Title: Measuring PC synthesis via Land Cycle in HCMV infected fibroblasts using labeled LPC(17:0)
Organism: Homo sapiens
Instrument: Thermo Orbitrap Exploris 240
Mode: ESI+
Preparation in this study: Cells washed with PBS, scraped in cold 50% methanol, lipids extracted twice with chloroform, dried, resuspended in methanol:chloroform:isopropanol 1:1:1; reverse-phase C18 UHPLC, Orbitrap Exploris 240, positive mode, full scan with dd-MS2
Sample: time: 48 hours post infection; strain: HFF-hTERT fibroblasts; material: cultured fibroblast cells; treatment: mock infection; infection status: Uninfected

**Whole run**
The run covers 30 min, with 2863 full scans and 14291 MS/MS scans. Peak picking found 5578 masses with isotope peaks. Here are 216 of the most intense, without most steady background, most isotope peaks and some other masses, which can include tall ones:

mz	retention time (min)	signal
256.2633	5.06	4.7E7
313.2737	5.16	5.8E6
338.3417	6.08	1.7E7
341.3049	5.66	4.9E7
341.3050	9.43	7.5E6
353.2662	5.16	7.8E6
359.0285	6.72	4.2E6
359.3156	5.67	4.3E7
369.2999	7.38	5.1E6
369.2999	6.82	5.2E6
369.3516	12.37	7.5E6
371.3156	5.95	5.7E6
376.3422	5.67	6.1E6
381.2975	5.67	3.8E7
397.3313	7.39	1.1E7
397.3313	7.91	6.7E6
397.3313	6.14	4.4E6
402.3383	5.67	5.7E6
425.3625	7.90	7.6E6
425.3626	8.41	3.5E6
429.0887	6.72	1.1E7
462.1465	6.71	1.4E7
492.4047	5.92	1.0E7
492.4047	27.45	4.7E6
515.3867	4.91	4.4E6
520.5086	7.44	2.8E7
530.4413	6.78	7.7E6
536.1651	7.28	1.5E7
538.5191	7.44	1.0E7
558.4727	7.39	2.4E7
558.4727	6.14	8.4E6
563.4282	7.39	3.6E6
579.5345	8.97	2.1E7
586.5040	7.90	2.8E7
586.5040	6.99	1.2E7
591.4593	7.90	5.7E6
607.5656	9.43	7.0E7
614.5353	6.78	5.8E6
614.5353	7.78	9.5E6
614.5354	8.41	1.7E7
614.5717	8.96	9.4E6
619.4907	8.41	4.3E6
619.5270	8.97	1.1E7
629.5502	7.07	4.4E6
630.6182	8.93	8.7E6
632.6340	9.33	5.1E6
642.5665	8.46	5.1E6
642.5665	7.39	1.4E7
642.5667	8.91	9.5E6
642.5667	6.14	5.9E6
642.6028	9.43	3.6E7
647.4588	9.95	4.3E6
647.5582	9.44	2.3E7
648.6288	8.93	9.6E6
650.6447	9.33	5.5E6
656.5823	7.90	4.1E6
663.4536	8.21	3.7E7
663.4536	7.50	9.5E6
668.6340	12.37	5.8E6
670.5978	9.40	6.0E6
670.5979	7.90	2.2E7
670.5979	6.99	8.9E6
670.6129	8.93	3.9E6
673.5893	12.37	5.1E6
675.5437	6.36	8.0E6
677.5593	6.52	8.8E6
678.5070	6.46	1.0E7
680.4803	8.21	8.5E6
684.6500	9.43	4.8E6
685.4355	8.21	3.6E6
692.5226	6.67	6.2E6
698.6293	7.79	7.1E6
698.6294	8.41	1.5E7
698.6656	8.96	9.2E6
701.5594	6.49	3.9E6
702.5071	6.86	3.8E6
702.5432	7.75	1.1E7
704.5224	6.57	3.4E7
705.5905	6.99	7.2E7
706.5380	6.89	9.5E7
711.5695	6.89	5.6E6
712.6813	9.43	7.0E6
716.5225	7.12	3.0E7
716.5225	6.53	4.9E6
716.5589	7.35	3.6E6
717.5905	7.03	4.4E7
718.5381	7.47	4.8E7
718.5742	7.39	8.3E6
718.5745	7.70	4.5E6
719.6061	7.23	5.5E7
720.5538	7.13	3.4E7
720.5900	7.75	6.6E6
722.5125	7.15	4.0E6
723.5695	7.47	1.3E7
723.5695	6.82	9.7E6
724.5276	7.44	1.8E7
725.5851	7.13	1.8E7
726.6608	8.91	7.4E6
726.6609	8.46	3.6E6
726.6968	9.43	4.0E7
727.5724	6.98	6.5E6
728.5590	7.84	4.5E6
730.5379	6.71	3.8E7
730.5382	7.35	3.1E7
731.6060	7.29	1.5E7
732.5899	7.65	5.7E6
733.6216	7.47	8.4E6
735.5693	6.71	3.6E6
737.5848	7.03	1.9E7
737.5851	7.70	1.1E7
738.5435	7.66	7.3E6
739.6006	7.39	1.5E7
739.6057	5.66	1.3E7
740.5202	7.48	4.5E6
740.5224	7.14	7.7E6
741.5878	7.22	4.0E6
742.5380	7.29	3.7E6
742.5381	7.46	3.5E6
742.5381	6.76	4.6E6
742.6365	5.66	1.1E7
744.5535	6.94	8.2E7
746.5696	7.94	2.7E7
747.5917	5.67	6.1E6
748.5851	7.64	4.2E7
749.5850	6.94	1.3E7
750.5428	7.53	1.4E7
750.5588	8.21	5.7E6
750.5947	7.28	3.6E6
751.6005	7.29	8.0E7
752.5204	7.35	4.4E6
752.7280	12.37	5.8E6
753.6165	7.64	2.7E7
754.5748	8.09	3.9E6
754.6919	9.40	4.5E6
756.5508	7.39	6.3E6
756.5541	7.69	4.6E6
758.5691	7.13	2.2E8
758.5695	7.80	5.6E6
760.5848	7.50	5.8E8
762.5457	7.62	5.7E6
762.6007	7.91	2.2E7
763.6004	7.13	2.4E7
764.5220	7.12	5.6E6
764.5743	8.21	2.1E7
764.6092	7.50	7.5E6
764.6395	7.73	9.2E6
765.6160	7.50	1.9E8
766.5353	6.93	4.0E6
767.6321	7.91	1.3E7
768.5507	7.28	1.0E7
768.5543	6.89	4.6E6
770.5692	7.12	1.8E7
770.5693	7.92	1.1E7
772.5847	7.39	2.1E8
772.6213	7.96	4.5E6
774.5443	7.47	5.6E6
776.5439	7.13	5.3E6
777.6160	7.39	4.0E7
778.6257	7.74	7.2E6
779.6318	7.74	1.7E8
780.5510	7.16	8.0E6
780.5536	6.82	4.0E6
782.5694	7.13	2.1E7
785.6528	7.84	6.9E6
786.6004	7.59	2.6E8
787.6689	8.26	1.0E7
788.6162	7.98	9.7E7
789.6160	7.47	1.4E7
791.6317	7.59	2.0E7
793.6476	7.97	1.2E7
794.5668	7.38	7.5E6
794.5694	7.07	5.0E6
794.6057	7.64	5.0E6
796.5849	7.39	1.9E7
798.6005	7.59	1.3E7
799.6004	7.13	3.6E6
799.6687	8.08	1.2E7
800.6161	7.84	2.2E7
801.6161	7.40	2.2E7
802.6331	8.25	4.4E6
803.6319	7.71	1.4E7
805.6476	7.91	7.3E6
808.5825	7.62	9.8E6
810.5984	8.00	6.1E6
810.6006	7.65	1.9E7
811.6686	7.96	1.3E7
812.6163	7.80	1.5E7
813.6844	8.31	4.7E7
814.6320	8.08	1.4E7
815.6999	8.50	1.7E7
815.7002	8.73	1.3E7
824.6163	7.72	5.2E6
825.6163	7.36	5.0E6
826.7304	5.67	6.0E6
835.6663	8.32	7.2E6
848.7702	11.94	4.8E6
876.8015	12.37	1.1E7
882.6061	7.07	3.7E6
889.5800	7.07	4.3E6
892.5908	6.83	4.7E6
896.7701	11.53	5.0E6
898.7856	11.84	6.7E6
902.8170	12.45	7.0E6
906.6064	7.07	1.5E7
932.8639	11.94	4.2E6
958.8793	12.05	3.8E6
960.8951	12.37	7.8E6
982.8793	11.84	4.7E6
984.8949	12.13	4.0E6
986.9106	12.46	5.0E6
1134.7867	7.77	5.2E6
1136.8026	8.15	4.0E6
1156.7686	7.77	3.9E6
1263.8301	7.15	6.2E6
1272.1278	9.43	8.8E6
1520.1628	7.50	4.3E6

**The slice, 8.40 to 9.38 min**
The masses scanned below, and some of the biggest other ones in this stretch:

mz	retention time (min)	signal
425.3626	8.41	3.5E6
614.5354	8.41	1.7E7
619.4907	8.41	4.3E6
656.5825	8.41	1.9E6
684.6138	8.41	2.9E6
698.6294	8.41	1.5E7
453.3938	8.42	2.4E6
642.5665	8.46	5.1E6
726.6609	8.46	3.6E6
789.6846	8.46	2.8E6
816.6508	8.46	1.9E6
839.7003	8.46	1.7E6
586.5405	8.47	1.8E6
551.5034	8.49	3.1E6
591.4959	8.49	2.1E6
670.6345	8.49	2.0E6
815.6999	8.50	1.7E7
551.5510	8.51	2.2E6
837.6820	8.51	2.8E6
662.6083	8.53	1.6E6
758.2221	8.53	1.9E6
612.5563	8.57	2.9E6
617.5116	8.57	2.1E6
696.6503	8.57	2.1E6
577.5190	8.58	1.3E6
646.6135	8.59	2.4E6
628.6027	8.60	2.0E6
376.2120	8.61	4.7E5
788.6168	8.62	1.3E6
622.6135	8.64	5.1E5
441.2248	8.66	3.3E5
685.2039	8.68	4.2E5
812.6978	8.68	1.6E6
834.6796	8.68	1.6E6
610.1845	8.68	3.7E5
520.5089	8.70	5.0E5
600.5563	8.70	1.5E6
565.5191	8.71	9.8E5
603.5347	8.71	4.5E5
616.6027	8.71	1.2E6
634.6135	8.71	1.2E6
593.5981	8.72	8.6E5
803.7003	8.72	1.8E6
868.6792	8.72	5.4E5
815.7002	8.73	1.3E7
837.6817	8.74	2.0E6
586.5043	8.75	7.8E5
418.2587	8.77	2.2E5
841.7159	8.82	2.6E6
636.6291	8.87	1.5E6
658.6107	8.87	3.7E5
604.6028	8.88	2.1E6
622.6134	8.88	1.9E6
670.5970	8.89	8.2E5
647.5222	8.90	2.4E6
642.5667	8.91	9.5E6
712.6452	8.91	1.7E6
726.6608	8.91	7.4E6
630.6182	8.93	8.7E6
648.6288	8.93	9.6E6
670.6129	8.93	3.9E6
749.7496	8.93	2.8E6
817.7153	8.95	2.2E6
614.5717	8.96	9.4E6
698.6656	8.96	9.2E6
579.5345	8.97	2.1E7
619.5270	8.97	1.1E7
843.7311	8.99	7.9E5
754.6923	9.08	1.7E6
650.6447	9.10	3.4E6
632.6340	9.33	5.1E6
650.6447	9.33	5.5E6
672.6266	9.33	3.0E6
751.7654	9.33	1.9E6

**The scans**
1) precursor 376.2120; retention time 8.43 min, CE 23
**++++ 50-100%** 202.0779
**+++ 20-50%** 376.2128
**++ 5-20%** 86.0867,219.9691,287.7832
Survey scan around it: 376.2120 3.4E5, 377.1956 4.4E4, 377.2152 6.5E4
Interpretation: Ion formula probably C21H30NO5+. This scan alone may not settle the call. Estimated probability 0.87.
Annotated peaks:
- 202.0779 C16H10+•
- 376.2128 precursor

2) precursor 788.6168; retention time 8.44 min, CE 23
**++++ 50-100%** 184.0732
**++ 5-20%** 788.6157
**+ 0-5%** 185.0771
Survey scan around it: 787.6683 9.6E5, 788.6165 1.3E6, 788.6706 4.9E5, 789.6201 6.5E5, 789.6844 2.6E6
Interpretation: [M+H]+ of PC 36:1, C44H86NO8P (rule-based lipid annotation).
Annotated peaks:
- 184.0732 C5H15NO4P+
- 788.6157 precursor

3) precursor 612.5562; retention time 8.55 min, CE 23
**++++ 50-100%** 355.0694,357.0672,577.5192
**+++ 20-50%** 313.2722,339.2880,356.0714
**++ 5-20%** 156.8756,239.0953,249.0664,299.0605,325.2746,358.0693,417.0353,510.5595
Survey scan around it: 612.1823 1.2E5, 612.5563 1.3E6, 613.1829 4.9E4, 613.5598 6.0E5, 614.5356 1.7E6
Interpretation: diacylglycerol; DG 16:0_18:1; C37H70O5; [M+NH4]+.
Annotated peaks:
- 510.5595 C34H72NO+ (loss of C3H2O4)
- 577.5192 C37H69O4+ (loss of H2O + NH3)

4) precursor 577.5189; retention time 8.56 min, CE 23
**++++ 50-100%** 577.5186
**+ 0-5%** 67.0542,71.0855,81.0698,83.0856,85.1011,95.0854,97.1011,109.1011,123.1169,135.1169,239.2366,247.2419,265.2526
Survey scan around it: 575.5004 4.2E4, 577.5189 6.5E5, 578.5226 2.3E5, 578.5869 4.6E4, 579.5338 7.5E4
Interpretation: Comes out with scan 3, which has this ion among its fragments, so it may be a piece broken off in the ion source. Without that clue: Ion formula C37H69O4+; adduct and structure open. Estimated probability 1.00. Class: Glycerolipids.
Annotated peaks:
- 67.0542 C5H7+
- 71.0855 C5H11+
- 81.0698 C6H9+
- 83.0856 C6H11+
- 85.1011 C6H13+
- 95.0854 C7H11+
- 97.1011 C7H13+
- 109.1011 C8H13+
- 123.1169 C9H15+
- 135.1169 C10H15+
- 239.2366 C16H31O+
- 247.2419 C18H31+
- 265.2526 C18H33O+
- 577.5186 precursor

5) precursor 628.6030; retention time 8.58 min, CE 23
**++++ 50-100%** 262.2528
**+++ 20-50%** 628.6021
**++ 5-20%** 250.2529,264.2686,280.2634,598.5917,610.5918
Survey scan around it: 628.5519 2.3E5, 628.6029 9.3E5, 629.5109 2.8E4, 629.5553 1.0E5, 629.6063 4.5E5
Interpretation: Ion formula C42H78NO2+; adduct and structure open. Estimated probability 1.00.
Annotated peaks:
- 250.2529 C17H32N+
- 262.2528 C18H32N+
- 264.2686 C18H34N+
- 280.2634 C18H34NO+
- 598.5917 C41H76NO+ (loss of CH2O)
- 610.5918 C42H76NO+ (loss of H2O)
- 628.6021 precursor

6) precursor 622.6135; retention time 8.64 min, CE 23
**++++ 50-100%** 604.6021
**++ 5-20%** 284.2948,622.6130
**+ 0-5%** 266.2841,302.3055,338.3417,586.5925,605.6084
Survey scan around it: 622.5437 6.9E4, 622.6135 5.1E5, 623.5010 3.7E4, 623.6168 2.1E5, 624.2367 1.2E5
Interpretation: C40H80NO3+; most likely C40H79NO3 as [M+H]+. No structure assigned. Estimated probability 0.98. Class: Sphingolipids.
Annotated peaks:
- 284.2948 C18H38NO+
- 302.3055 C18H40NO2+
- 586.5925 C40H76NO+ (loss of 2 H2O)
- 604.6021 C40H78NO2+ (loss of H2O)
- 622.6130 precursor

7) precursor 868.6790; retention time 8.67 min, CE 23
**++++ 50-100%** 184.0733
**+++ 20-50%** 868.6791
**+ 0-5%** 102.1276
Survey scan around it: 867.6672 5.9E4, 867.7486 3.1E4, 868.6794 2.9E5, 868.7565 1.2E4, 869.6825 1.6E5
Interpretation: [M+H]+ of PC 42:3, C50H94NO8P (rule-based lipid annotation).
Annotated peaks:
- 184.0733 C5H15NO4P+
- 868.6791 precursor

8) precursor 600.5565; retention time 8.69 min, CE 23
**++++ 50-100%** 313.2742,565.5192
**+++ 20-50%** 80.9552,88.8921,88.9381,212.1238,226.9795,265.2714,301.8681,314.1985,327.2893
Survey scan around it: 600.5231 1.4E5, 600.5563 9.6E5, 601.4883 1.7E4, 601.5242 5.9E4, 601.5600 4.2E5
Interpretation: Level 3: DG 16:0_17:0 | C36H70O5 | [M+NH4]+. The spectrum gives chain length, not branching or attachment site.
Annotated peaks:
- 313.2742 C19H37O3+
- 327.2893 C20H39O3+
- 565.5192 C36H69O4+ (loss of H2O + NH3)

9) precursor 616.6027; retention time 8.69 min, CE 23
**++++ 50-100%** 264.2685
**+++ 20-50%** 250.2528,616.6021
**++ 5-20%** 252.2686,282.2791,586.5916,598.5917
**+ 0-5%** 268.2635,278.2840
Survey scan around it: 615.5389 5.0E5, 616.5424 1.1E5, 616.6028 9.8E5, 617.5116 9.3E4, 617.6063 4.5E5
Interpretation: Ion formula C41H78NO2+; adduct and structure open. Estimated probability 0.99. Class: Sphingolipids.
Annotated peaks:
- 250.2528 C17H32N+
- 252.2686 C17H34N+
- 264.2685 C18H34N+
- 282.2791 C18H36NO+
- 586.5916 C40H76NO+ (loss of CH2O)
- 598.5917 C41H76NO+ (loss of H2O)
- 616.6021 precursor

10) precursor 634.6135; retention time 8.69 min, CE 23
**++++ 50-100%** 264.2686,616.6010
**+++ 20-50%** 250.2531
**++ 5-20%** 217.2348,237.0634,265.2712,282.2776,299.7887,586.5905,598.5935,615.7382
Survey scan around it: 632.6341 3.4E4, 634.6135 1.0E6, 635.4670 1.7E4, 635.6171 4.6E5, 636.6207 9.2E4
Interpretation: Cer 18:1;O2/23:1, C41H79NO3, [M+H]+; ceramide by its class-specific fragments.
Annotated peaks:
- 250.2531 C17H32N+
- 264.2686 C18H34N+
- 586.5905 C40H76NO+ (loss of CH4O2)
- 598.5935 C41H76NO+ (loss of 2 H2O)
- 616.6010 C41H78NO2+ (loss of H2O)

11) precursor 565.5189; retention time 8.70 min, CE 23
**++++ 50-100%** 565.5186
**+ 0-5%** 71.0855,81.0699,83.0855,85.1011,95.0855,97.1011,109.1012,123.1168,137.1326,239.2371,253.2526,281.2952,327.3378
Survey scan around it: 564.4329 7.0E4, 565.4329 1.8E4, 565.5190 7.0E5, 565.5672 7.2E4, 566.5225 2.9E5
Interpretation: Appears at about the same time as scan 8, whose fragments include this mass, so it may be a piece formed before the scan. Going by this scan only: Ion formula C36H69O4+; adduct and structure open. Estimated probability 0.99. Class: Glycerolipids.
Annotated peaks:
- 71.0855 C5H11+
- 81.0699 C6H9+
- 83.0855 C6H11+
- 85.1011 C6H13+
- 95.0855 C7H11+
- 97.1011 C7H13+
- 109.1012 C8H13+
- 123.1168 C9H15+
- 137.1326 C10H17+
- 239.2371 C16H31O+
- 253.2526 C17H33O+
- 565.5186 precursor

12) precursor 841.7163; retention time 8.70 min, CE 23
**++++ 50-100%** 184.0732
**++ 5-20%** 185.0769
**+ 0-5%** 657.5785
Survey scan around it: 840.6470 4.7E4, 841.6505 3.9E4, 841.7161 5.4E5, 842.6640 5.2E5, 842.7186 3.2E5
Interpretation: [M+H]+ of SM 44:2;O2, C49H97N2O6P. Estimated probability 1.00.
Annotated peaks:
- 184.0732 C5H15NO4P+

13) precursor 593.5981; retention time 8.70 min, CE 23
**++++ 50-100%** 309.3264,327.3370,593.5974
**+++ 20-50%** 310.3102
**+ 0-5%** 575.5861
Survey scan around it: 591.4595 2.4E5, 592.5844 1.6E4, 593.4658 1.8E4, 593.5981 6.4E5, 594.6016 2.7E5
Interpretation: C38H77N2O2+; most likely C38H76N2O2 as [M+H]+. No structure assigned. Estimated probability 0.97. Class: Fatty Acyls.
Candidates for C38H76N2O2 [M+H]+, with the chance of each:
- CCCCCCCCCCCCCCCCCC(=O)NCCNC(=O)CCCCCCCCCCCCCCCCC (0.51)
- something else (0.49)
Annotated peaks:
- 309.3264 C20H41N2+
- 310.3102 C20H40NO+
- 327.3370 C20H43N2O+
- 575.5861 C38H75N2O+ (loss of H2O)
- 593.5974 precursor

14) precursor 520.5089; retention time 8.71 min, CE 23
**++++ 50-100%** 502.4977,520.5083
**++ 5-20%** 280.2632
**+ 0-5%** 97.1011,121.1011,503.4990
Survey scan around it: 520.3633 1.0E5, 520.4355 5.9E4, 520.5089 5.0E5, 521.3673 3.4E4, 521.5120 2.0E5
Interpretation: Ion formula C34H66NO2+; adduct and structure open. Estimated probability 0.97.
Annotated peaks:
- 280.2632 C18H34NO+
- 502.4977 C34H64NO+ (loss of H2O)
- 520.5083 precursor

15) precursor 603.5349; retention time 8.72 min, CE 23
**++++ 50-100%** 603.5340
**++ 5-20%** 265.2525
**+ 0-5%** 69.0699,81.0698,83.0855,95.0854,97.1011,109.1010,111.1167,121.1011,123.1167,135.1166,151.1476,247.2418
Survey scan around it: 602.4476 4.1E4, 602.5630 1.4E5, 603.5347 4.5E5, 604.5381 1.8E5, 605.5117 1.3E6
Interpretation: Ion formula C39H71O4+; adduct and structure open. Estimated probability 1.00. Class: Glycerolipids.
Annotated peaks:
- 69.0699 C5H9+
- 81.0698 C6H9+
- 83.0855 C6H11+
- 95.0854 C7H11+
- 97.1011 C7H13+
- 109.1010 C8H13+
- 111.1167 C8H15+
- 121.1011 C9H13+
- 123.1167 C9H15+
- 135.1166 C10H15+
- 151.1476 C11H19+
- 247.2418 C18H31+
- 265.2525 C18H33O+
- 603.5340 precursor

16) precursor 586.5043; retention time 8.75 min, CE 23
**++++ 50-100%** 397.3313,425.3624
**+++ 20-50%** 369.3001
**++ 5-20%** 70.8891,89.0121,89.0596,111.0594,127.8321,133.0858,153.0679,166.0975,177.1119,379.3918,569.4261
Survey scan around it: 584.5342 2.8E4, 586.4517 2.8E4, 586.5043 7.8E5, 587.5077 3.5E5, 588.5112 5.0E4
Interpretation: Ion formula probably C34H68NO6+.
Annotated peaks:
- 369.3001 C22H41O4+
- 397.3313 C24H45O4+ (loss of C10H23NO2)
- 425.3624 C26H49O4+ (loss of C8H19NO2)

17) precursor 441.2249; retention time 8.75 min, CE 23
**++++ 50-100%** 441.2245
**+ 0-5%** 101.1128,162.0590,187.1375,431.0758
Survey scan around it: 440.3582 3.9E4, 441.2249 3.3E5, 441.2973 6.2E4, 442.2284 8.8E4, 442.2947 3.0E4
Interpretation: Ion formula probably C24H34NaO6+. This ion alone may not settle the call.

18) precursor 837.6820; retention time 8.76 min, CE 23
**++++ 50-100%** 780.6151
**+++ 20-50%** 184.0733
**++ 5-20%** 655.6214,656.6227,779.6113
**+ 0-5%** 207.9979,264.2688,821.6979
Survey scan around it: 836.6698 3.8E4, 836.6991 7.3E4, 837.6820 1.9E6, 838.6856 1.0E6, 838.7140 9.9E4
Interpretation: Ion formula C47H95N2NaO6P+; adduct and structure open. This ion alone may not settle the call.

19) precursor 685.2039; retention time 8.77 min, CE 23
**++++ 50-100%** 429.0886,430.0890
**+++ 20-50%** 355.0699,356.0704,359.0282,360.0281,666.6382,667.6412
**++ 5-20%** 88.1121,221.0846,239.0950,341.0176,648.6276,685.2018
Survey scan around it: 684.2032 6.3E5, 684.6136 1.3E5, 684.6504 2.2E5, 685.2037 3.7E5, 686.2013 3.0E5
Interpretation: Reads as siloxane background ion. Estimated probability 0.95. The spectrum may be mixed.

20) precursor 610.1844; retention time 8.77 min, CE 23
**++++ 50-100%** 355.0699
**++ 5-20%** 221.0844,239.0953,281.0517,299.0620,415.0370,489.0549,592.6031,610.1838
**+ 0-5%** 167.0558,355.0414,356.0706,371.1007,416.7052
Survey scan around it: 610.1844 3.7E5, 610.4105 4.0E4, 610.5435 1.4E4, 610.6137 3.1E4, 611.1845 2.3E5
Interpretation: Reads as siloxane background ion. Estimated probability 0.95.

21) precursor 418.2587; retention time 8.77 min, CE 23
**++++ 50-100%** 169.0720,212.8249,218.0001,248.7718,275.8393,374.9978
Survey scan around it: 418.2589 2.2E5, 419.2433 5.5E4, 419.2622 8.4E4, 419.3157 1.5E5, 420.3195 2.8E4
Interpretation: Ion formula probably C24H36NO5+. This ion alone may not settle the call. Much of the strong signal is not assigned to this ion.

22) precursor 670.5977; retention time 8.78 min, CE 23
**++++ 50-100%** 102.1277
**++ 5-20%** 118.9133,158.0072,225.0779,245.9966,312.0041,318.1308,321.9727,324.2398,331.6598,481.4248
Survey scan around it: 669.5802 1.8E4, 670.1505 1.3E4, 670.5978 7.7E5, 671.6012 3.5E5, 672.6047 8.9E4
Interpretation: Ion formula C40H80NO6+; adduct and structure open. Estimated probability 0.97. Class: Glycerolipids. This scan alone may not settle the call.
Annotated peaks:
- 481.4248 C30H57O4+ (loss of C10H23NO2)

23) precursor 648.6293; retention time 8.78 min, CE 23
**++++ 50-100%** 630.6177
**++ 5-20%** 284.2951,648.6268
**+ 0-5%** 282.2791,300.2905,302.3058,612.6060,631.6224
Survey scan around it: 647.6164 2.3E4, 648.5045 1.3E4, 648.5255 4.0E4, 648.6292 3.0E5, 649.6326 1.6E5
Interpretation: Probably Cer 42:2;O2, C42H81NO3, as [M+H]+. Estimated probability 0.89.
Annotated peaks:
- 284.2951 C18H38NO+
- 612.6060 C42H78NO+ (loss of 2 H2O)
- 630.6177 C42H80NO2+ (loss of H2O)
- 648.6268 precursor

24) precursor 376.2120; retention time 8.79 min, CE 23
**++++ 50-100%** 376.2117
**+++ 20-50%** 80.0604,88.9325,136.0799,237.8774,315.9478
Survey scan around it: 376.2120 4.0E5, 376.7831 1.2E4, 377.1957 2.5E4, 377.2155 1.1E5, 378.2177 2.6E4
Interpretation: Ion formula probably C21H30NO5+. This ion alone may not settle the call. Much of the strong signal is not assigned to this ion.

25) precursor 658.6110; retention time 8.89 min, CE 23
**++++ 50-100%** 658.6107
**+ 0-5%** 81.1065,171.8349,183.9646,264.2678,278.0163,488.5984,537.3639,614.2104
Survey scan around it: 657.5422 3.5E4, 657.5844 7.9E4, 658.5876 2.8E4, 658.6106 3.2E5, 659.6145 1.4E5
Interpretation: Ion formula C41H81NNaO3+; adduct and structure open. This ion alone may not settle the call.

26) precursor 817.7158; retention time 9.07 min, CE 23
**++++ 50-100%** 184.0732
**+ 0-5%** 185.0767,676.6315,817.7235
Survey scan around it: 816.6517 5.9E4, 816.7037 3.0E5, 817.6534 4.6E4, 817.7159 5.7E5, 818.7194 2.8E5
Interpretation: C47H98N2O6P+; most likely C47H97N2O6P as [M+H]+. No structure assigned. Estimated probability 0.93. Class: Sphingolipids.
Annotated peaks:
- 184.0732 C5H15NO4P+
- 817.7235 precursor

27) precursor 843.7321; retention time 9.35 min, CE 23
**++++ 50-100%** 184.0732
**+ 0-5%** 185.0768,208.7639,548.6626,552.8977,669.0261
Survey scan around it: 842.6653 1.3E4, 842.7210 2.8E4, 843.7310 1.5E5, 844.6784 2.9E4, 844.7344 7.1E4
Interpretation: SM 44:1;O2, C49H99N2O6P, [M+H]+; sphingomyelin by its class-specific fragments.
Annotated peaks:
- 184.0732 C5H15NO4P+

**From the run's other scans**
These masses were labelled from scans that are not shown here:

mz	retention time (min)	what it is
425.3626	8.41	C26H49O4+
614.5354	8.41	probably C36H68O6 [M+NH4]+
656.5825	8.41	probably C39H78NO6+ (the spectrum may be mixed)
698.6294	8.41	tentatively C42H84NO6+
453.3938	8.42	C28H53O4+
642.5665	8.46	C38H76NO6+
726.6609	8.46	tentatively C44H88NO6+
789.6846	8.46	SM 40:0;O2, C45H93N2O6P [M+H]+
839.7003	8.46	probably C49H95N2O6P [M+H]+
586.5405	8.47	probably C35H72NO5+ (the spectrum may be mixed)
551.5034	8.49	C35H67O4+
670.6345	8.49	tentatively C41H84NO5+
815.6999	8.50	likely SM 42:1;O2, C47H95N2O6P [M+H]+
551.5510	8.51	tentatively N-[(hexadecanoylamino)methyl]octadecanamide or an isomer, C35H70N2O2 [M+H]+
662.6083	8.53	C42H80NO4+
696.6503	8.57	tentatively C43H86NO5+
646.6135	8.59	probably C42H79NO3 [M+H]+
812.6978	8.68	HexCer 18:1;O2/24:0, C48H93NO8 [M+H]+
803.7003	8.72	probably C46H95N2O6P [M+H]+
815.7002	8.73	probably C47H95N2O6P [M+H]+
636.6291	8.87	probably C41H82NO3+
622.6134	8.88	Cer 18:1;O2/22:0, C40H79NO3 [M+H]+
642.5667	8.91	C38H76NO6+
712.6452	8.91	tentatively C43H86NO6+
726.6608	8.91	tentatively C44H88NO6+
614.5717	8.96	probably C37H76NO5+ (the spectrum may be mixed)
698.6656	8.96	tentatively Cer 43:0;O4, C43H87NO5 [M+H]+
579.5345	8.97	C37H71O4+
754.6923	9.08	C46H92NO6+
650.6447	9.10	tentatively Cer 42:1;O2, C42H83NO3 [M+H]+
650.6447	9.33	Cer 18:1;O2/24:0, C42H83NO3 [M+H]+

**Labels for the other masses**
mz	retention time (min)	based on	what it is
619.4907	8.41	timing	probably [M+Na]+ of the molecule that gives 614.5354 (C36H68O6)
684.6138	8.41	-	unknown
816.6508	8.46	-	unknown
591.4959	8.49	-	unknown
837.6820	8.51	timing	probably [M+Na]+ of the molecule that gives 815.6999 (likely SM 42:1;O2)
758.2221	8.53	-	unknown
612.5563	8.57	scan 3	DG 16:0_18:1, C37H70O5 [M+NH4]+
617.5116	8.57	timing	probably [M+Na]+ of the molecule that gives 612.5563 (DG 16:0_18:1)
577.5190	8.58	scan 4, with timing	C37H69O4+, probably an in-source fragment of the molecule that gives 612.5563 (DG 16:0_18:1)
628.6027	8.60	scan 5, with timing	probably [M+H-H2O]+ of the molecule that gives 646.6135 (C42H79NO3)
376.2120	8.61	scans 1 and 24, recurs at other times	tentatively C21H30NO5+ (perhaps background, or a peak's tail)
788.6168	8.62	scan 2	PC 36:1, C44H86NO8P [M+H]+
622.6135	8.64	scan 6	probably C40H79NO3 [M+H]+
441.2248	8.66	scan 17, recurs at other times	tentatively C24H34NaO6+ (perhaps background, or a peak's tail)
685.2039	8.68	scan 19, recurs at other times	probably a siloxane background ion (perhaps background, or a peak's tail)
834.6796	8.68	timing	probably [M+Na]+ of the molecule that gives 812.6978 (HexCer 18:1;O2/24:0)
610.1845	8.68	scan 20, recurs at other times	probably a siloxane background ion (perhaps background, or a peak's tail)
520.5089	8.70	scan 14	C34H66NO2+
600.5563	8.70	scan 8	DG 16:0_17:0, C36H70O5 [M+NH4]+
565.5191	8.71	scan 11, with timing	C36H69O4+, probably an in-source fragment of the molecule that gives 600.5563 (DG 16:0_17:0)
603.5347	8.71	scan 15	C39H71O4+
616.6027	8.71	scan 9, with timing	probably [M+H-H2O]+ of the molecule that gives 634.6135 (Cer 18:1;O2/23:1)
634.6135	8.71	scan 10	Cer 18:1;O2/23:1, C41H79NO3 [M+H]+
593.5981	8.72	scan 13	probably C38H76N2O2 [M+H]+
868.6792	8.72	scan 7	PC 42:3, C50H94NO8P [M+H]+
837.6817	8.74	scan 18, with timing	probably [M+Na]+ of the molecule that gives 815.7002 (C47H95N2O6P)
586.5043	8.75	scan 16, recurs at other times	tentatively C34H68NO6+ (perhaps background, or a peak's tail)
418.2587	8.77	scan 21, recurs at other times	tentatively C24H36NO5+ (the spectrum may be mixed) (perhaps background, or a peak's tail)
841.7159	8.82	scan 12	SM 44:2;O2, C49H97N2O6P [M+H]+
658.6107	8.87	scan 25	probably C41H81NNaO3+
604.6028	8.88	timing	probably [M+H-H2O]+ of the molecule that gives 622.6134 (Cer 18:1;O2/22:0)
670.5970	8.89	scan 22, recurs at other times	probably C40H80NO6+ (perhaps background, or a peak's tail)
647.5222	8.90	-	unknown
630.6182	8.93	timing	probably [M+H-H2O]+ of the molecule that gives 648.6288 (likely Cer 42:2;O2)
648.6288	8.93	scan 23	likely Cer 42:2;O2, C42H81NO3 [M+H]+
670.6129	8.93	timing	probably [M+Na]+ of the molecule that gives 648.6288 (likely Cer 42:2;O2)
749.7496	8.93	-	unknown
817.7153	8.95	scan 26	probably C47H97N2O6P [M+H]+
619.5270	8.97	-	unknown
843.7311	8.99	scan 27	SM 44:1;O2, C49H99N2O6P [M+H]+
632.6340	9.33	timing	probably [M+H-H2O]+ of the molecule that gives 650.6447 (Cer 18:1;O2/24:0)
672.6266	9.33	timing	probably [M+Na]+ of the molecule that gives 650.6447 (Cer 18:1;O2/24:0)
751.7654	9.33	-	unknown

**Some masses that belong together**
- At 8.41 min, 2 masses probably come from one molecule, C36H68O6: 614.5354 [M+NH4]+ and 619.4907 [M+Na]+.
- At 8.50 min, 2 masses probably come from one molecule, likely SM 42:1;O2 (C47H95N2O6P): 815.6999 [M+H]+ and 837.6820 [M+Na]+.
- At 8.57 min, 3 masses probably come from one molecule, DG 16:0_18:1 (C37H70O5): 612.5563 [M+NH4]+, 617.5116 [M+Na]+ and 577.5190 fragment.
- At 8.59 min, 2 masses probably come from one molecule, C42H79NO3: 646.6135 [M+H]+ and 628.6027 [M+H-H2O]+.
- At 8.68 min, 2 masses probably come from one molecule, HexCer 18:1;O2/24:0 (C48H93NO8): 812.6978 [M+H]+ and 834.6796 [M+Na]+.
- At 8.70 min, 2 masses probably come from one molecule, DG 16:0_17:0 (C36H70O5): 600.5563 [M+NH4]+ and 565.5191 fragment.
- At 8.71 min, 2 masses probably come from one molecule, Cer 18:1;O2/23:1 (C41H79NO3): 634.6135 [M+H]+ and 616.6027 [M+H-H2O]+.
- At 8.73 min, 2 masses probably come from one molecule, C47H95N2O6P: 815.7002 [M+H]+ and 837.6817 [M+Na]+.
- At 8.88 min, 2 masses probably come from one molecule, Cer 18:1;O2/22:0 (C40H79NO3): 622.6134 [M+H]+ and 604.6028 [M+H-H2O]+.
- At 8.93 min, 3 masses probably come from one molecule, likely Cer 42:2;O2 (C42H81NO3): 648.6288 [M+H]+, 670.6129 [M+Na]+ and 630.6182 [M+H-H2O]+.
- At 9.33 min, 3 masses probably come from one molecule, Cer 18:1;O2/24:0 (C42H83NO3): 650.6447 [M+H]+, 672.6266 [M+Na]+ and 632.6340 [M+H-H2O]+.